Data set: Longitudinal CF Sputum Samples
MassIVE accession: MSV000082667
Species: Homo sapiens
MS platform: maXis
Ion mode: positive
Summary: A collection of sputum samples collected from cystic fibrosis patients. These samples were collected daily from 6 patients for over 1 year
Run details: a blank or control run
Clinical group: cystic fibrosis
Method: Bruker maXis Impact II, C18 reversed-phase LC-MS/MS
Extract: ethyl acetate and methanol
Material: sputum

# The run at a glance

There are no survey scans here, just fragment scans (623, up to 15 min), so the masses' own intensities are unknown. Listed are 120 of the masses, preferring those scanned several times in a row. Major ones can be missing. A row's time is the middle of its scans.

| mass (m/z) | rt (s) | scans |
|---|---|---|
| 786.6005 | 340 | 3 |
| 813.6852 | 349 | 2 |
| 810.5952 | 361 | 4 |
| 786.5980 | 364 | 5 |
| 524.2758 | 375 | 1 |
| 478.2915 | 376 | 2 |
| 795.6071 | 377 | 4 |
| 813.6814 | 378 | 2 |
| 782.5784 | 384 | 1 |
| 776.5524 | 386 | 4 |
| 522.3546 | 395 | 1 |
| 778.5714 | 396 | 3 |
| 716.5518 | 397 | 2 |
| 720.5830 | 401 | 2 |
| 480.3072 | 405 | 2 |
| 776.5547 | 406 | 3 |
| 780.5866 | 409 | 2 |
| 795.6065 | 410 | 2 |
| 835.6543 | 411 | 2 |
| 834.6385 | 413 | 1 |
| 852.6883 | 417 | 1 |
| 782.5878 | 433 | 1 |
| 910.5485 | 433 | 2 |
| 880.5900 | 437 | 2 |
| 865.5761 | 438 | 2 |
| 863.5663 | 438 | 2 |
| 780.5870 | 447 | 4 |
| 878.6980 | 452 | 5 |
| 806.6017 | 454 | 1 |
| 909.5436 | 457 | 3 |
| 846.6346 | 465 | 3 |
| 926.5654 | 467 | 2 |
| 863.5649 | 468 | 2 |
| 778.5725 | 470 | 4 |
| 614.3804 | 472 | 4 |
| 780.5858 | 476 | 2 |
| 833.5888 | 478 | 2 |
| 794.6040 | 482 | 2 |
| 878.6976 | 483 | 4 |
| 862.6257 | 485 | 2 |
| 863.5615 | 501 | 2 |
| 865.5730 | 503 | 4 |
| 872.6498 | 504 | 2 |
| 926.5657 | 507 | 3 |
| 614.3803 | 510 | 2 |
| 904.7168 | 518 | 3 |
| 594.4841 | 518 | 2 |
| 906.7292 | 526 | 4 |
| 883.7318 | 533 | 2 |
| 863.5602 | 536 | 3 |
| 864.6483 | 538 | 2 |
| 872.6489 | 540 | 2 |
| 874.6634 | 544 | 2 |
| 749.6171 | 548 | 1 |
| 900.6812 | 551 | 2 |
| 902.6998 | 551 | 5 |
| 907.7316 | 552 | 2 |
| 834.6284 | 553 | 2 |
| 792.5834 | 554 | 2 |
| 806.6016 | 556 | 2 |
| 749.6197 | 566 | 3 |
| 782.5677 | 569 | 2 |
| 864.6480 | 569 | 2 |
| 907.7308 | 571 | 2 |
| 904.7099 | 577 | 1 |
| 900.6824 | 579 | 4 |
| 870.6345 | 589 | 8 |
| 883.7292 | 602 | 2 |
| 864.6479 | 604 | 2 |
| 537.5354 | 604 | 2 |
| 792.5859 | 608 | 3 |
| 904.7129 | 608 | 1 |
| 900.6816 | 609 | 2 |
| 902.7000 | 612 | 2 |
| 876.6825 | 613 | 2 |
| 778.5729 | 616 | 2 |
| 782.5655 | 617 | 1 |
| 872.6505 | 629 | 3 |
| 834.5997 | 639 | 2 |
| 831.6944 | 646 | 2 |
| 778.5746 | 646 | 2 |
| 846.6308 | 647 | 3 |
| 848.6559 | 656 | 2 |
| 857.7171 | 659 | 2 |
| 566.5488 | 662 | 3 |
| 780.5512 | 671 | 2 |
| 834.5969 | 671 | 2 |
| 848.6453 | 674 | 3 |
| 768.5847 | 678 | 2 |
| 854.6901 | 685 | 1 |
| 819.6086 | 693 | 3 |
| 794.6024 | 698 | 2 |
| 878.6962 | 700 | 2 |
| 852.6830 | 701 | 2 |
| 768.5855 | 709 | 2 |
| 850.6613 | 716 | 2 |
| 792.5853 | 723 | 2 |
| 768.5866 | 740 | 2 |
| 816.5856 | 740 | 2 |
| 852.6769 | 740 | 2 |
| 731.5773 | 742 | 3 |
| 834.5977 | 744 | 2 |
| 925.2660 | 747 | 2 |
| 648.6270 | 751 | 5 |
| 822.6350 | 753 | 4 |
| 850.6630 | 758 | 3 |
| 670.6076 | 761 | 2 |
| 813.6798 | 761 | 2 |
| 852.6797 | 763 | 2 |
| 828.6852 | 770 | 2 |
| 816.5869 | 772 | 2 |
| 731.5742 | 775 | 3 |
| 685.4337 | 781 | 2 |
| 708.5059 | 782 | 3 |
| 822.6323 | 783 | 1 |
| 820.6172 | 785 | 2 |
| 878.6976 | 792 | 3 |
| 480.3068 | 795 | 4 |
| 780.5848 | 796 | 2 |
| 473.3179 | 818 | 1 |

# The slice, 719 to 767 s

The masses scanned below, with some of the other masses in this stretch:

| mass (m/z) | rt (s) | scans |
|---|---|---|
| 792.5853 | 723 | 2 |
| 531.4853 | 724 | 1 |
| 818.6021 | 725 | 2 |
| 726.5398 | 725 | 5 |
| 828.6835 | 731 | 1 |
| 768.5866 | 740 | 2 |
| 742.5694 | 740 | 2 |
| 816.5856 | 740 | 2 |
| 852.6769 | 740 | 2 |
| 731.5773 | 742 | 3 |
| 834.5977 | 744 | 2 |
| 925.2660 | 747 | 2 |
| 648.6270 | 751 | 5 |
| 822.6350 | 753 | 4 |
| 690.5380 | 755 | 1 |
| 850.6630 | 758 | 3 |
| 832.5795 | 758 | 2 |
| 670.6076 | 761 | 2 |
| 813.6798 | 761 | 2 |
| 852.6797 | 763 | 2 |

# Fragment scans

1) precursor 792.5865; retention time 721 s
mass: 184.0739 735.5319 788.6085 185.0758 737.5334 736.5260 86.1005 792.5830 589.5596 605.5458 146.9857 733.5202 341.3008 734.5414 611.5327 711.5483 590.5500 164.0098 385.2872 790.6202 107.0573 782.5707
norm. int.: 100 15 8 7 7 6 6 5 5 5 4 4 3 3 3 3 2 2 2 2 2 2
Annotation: Likely formula C46H82NO7P ([M+H]+, ion C46H83NO7P+). (p = 0.76). Class: Glycerophospholipids. A better scan would help confirm this.
Peak assignments: 792.5830 = C46H83NO7P+ (precursor); 736.5260 = C42H75NO7P+ (C4H8 lost); 735.5319 = C43H76O7P+ (C3H7N lost)

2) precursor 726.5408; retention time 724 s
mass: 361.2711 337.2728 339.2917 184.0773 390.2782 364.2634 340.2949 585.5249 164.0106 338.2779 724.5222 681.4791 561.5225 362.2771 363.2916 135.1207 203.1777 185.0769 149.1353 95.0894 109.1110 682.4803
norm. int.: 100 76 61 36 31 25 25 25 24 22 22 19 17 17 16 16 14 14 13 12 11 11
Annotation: Tentative composition C41H77NO7P+. (p = 0.79). Class: Glycerophospholipids.
Peak assignments: 682.4803 = C38H69NO7P+ (C3H8 lost); 681.4791 = C39H70O7P+ (C2H7N lost); 585.5249 = C39H69O3+; 561.5225 = C37H69O3+; 361.2711 = C23H37O3+; 337.2728 = C21H37O3+; 203.1777 = C15H23+; 164.0106 = C4H7NO4P+

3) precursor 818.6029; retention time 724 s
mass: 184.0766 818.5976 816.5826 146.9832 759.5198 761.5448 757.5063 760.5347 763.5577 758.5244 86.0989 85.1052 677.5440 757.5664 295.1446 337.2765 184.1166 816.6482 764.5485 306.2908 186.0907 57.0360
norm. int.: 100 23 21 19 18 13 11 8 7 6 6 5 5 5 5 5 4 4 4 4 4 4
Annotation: Likely formula C48H84NO7P ([M+H]+, ion C48H85NO7P+). (p = 0.79). Class: Glycerophospholipids.
Peak assignments: 818.5976 = C48H85NO7P+ (precursor); 763.5577 = C45H80O7P+ (C3H5N lost); 761.5448 = C45H78O7P+ (C3H7N lost); 186.0907 = C12H12NO+; 146.9832 = C4H4O4P+

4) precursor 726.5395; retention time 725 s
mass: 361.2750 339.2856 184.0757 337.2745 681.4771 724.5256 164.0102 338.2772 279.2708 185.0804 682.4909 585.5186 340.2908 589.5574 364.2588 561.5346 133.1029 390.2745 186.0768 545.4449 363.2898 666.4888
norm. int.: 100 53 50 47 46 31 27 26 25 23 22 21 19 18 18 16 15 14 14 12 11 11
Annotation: Tentative composition C41H77NO7P+. (p = 0.74). Class: Glycerophospholipids.
Peak assignments: 666.4888 = C38H69NO6P+ (C3H8O lost); 589.5574 = C39H73O3+; 585.5186 = C39H69O3+; 364.2588 = C18H39NO4P+; 363.2898 = C23H39O3+; 339.2856 = C21H39O3+; 337.2745 = C21H37O3+; 186.0768 = C8H12NO4+; 164.0102 = C4H7NO4P+

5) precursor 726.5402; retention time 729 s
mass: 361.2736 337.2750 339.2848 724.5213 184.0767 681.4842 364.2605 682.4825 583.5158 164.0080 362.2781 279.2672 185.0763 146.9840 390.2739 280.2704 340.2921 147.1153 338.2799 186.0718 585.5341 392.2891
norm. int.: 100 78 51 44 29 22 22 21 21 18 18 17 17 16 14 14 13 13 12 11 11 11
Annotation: Tentative composition C41H77NO7P+. (p = 0.79). Class: Glycerophospholipids.
Peak assignments: 682.4825 = C38H69NO7P+ (C3H8 lost); 681.4842 = C39H70O7P+ (C2H7N lost); 585.5341 = C36H74O3P+; 392.2891 = C20H43NO4P+; 390.2739 = C20H41NO4P+; 361.2736 = C23H37O3+; 279.2672 = C19H35O+; 147.1153 = C11H15+; 146.9840 = C4H4O4P+

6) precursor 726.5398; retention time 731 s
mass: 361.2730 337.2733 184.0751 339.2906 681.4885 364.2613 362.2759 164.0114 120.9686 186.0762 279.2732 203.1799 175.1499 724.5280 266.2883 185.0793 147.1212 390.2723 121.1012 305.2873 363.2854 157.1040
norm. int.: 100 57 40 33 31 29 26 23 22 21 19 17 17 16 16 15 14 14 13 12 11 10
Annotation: Tentative composition C41H77NO7P+. (p = 0.74). Class: Glycerophospholipids.
Peak assignments: 681.4885 = C39H70O7P+ (C2H7N lost); 390.2723 = C20H41NO4P+; 363.2854 = C23H39O3+; 361.2730 = C23H37O3+; 339.2906 = C21H39O3+; 337.2733 = C21H37O3+; 203.1799 = C15H23+; 186.0762 = C8H12NO4+; 121.1012 = C9H13+; 120.9686 = C2H2O4P+

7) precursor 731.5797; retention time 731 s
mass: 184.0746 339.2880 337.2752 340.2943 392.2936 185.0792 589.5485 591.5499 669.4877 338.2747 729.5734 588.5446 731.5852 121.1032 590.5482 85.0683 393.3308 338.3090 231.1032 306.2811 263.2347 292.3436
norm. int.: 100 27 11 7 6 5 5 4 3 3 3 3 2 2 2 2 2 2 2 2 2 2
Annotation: Tentative composition C41H81NO7P+. What was isolated is the M+1 isotope of that ion. (p = 0.72)

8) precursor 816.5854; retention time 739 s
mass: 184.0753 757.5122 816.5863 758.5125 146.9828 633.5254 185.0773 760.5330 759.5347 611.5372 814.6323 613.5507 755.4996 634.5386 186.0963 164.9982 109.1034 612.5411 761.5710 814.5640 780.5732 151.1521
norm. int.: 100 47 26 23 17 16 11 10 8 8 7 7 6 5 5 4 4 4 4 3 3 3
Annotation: Tentative composition C46H84NNaO7P+. (p = 0.85). Class: Glycerophospholipids.
Peak assignments: 816.5863 = C46H84NNaO7P+ (precursor); 759.5347 = C43H77NaO7P+ (C3H7N lost); 758.5125 = C42H74NNaO7P+ (C4H10 lost); 757.5122 = C43H75NaO7P+ (C3H9N lost)

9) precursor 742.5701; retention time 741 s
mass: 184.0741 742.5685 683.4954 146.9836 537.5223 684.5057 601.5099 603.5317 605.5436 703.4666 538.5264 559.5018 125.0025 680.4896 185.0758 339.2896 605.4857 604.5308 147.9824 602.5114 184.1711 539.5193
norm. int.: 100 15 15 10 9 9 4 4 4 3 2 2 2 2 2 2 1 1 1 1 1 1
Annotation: Probably PC O-34:3, C42H80NO7P, as [M+H]+. (p = 0.77).
Peak assignments: 742.5685 = C42H81NO7P+ (precursor); 683.4954 = C39H72O7P+ (C3H9N lost); 537.5223 = C35H69O3+; 146.9836 = C4H4O4P+

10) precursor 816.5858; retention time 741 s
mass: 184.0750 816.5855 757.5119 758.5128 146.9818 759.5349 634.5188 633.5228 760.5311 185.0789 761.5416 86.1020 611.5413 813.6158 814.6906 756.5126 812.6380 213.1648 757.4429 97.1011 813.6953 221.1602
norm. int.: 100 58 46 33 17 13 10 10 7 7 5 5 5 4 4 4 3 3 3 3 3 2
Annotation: The ion is C46H84NNaO7P+. (p = 0.93). Class: Glycerophospholipids. This ion alone may not settle the call.
Peak assignments: 816.5855 = C46H84NNaO7P+ (precursor); 759.5349 = C43H77NaO7P+ (C3H7N lost); 758.5128 = C42H74NNaO7P+ (C4H10 lost); 757.5119 = C43H75NaO7P+ (C3H9N lost); 146.9818 = C2H5NaO4P+

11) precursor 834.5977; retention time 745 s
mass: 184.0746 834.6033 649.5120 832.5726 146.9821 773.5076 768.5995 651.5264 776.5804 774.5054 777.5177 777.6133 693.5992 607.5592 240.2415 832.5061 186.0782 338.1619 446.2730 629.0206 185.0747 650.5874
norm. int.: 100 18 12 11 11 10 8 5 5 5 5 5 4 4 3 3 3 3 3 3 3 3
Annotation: Probably PC 40:6, C48H84NO8P, as [M+H]+. (p = 0.74)

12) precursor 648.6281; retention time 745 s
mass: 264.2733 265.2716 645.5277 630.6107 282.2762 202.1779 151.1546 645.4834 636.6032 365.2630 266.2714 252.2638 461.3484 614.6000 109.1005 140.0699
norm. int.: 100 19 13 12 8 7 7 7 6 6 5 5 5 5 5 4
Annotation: The ion is C42H82NO3+. A better scan would help confirm this. Some main peaks are unassigned, so the spectrum may be mixed.

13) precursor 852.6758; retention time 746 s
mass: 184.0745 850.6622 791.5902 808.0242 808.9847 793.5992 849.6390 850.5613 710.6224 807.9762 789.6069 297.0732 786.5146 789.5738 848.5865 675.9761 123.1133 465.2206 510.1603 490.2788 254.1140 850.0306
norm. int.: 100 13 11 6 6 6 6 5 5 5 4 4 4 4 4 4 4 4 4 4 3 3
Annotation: Tentatively the lipid PC O-42:4 (C50H94NO7P, [M+H]+). A better scan would help confirm this. (p = 0.64).
Peak assignments: 789.6069 = C48H86O6P+

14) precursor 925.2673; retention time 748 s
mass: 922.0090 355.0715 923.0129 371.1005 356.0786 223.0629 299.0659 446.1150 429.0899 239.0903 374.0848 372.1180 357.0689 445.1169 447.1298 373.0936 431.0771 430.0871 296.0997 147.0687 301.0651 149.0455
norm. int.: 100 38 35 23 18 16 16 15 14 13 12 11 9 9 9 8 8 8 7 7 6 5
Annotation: Likely siloxane background ion. A better scan would help confirm this. (p = 0.93)

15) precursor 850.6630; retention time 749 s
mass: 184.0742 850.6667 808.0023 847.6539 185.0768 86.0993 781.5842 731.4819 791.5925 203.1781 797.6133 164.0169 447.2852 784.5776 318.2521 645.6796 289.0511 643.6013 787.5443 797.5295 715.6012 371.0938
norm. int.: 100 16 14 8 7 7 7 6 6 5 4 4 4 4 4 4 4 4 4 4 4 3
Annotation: Probably PC O-42:5, C50H92NO7P, as [M+H]+. (p = 0.74).
Peak assignments: 850.6667 = C50H93NO7P+ (precursor); 797.6133 = C50H86O5P+ (2 H2O + NH3 lost); 791.5925 = C47H84O7P+ (C3H9N lost); 203.1781 = C15H23+

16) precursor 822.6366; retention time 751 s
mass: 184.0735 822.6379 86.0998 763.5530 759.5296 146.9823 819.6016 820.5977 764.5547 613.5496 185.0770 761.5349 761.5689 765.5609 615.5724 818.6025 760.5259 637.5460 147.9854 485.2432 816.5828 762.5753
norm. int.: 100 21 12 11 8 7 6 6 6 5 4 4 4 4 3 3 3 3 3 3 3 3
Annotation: Probably PC O-40:5, C48H88NO7P, as [M+H]+. (p = 0.74).
Peak assignments: 822.6379 = C48H89NO7P+ (precursor); 764.5547 = C44H79NO7P+ (C4H10 lost); 146.9823 = C4H4O4P+

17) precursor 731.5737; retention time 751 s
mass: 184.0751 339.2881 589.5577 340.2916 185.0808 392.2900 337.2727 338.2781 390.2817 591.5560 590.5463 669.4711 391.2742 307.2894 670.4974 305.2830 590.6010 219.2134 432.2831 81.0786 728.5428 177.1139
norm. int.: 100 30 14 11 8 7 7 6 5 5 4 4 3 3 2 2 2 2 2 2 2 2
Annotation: Tentative composition C41H81NO7P+. What was isolated is the M+1 isotope of that ion. (p = 0.74)

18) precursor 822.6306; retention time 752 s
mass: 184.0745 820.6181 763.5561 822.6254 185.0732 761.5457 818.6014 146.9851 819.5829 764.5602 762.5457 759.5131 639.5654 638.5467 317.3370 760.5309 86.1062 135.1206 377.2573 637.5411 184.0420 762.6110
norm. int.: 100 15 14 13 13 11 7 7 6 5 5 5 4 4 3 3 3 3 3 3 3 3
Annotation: Probably PC O-40:5, C48H88NO7P, as [M+H]+. A better scan would help confirm this. (p = 0.79).
Peak assignments: 763.5561 = C45H80O7P+ (C3H9N lost); 146.9851 = C4H4O4P+

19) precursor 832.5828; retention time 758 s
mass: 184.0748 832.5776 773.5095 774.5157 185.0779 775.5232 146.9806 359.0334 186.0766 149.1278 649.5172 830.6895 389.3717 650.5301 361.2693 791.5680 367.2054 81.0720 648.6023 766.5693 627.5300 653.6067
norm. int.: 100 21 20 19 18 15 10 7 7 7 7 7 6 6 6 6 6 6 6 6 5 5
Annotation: Probably PC 40:7, C48H82NO8P, as [M+H]+. (p = 0.82).
Peak assignments: 832.5776 = C48H83NO8P+ (precursor); 775.5232 = C45H76O8P+ (C3H7N lost); 773.5095 = C45H74O8P+ (C3H9N lost); 766.5693 = C44H81NO7P+ (C4H2O lost); 648.6023 = C45H78NO+

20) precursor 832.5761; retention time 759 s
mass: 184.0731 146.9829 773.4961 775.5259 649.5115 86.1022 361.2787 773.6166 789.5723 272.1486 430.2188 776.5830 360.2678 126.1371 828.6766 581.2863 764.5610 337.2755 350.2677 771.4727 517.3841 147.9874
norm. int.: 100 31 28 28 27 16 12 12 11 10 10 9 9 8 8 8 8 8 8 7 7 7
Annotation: Probably PC 40:7, C48H82NO8P, as [M+H]+. A better scan would help confirm this. (p = 0.76).
Peak assignments: 789.5723 = C47H82O7P+ (HNCO lost); 775.5259 = C45H76O8P+ (C3H7N lost); 764.5610 = C44H79NO7P+ (C4H4O lost); 517.3841 = C32H53O5+; 350.2677 = C21H36NO3+; 272.1486 = C13H22NO5+; 146.9829 = C4H4O4P+

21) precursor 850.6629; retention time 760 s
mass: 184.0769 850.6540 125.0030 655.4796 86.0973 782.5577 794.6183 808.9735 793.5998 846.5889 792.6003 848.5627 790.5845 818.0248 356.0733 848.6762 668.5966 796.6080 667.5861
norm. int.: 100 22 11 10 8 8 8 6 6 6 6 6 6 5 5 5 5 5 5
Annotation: Likely formula C50H92NO7P ([M+H]+, ion C50H93NO7P+). (p = 0.74).
Peak assignments: 668.5966 = C44H78NO3+; 86.0973 = C5H12N+

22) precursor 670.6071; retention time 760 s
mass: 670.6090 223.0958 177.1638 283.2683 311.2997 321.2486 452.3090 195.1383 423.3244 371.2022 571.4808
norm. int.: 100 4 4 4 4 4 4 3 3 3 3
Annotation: The ion is C42H81NNaO3+. This ion alone may not settle the call.

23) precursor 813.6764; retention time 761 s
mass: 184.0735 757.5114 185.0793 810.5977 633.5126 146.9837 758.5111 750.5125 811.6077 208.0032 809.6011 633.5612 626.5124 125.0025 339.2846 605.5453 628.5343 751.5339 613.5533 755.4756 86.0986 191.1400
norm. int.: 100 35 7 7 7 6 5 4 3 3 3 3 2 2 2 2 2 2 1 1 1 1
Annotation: [M+H]+ of SM 42:2;O2, C47H93N2O6P. (p = 0.93).
Peak assignments: 146.9837 = C4H4O4P+

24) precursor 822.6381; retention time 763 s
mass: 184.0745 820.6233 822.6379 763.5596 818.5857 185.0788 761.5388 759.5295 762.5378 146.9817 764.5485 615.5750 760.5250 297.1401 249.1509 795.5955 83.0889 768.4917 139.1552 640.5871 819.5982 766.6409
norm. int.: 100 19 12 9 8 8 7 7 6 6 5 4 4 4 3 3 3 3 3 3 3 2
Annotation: Probably PC O-40:5, C48H88NO7P, as [M+H]+. A better scan would help confirm this. (p = 0.85).
Peak assignments: 822.6379 = C48H89NO7P+ (precursor); 763.5596 = C45H80O7P+ (C3H9N lost); 615.5750 = C41H75O3+

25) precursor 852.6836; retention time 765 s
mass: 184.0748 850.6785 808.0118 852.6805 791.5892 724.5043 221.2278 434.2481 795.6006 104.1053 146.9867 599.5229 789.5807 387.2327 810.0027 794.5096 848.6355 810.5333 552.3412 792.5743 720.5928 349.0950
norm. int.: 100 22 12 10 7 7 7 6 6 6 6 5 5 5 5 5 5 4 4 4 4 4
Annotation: Likely formula C50H94NO7P ([M+H]+, ion C50H95NO7P+). (p = 0.74).
Peak assignments: 387.2327 = C27H31O2+; 221.2278 = C16H29+; 104.1053 = C5H14NO+

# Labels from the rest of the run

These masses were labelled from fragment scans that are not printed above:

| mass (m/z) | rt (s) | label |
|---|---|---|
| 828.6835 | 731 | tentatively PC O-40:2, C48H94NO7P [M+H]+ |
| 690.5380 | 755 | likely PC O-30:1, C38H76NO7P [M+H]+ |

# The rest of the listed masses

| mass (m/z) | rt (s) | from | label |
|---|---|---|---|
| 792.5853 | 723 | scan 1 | probably C46H82NO7P [M+H]+ |
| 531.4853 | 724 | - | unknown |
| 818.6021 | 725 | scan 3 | probably C48H84NO7P [M+H]+ |
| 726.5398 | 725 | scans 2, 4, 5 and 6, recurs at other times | tentatively C41H77NO7P+ (perhaps background, or a peak's tail) |
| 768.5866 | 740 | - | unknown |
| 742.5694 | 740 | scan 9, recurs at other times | likely PC O-34:3, C42H80NO7P [M+H]+ (perhaps background, or a peak's tail) |
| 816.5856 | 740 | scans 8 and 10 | tentatively C46H84NNaO7P+ |
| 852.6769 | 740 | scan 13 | tentatively PC O-42:4, C50H94NO7P [M+H]+ |
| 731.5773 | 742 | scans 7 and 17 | perhaps an isotope peak of C41H81NO7P+ |
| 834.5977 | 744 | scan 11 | likely PC 40:6, C48H84NO8P [M+H]+ |
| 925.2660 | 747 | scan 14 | probably a siloxane background ion |
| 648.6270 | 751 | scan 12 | probably C42H82NO3+ (the spectrum may be mixed) |
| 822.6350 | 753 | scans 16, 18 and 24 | likely PC O-40:5, C48H88NO7P [M+H]+ |
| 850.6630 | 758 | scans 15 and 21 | likely PC O-42:5, C50H92NO7P [M+H]+ |
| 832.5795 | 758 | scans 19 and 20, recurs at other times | likely PC 40:7, C48H82NO8P [M+H]+ (perhaps background, or a peak's tail) |
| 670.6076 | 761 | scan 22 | probably C42H81NNaO3+ |
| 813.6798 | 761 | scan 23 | SM 42:2;O2, C47H93N2O6P [M+H]+ |
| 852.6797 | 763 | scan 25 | probably C50H94NO7P [M+H]+ |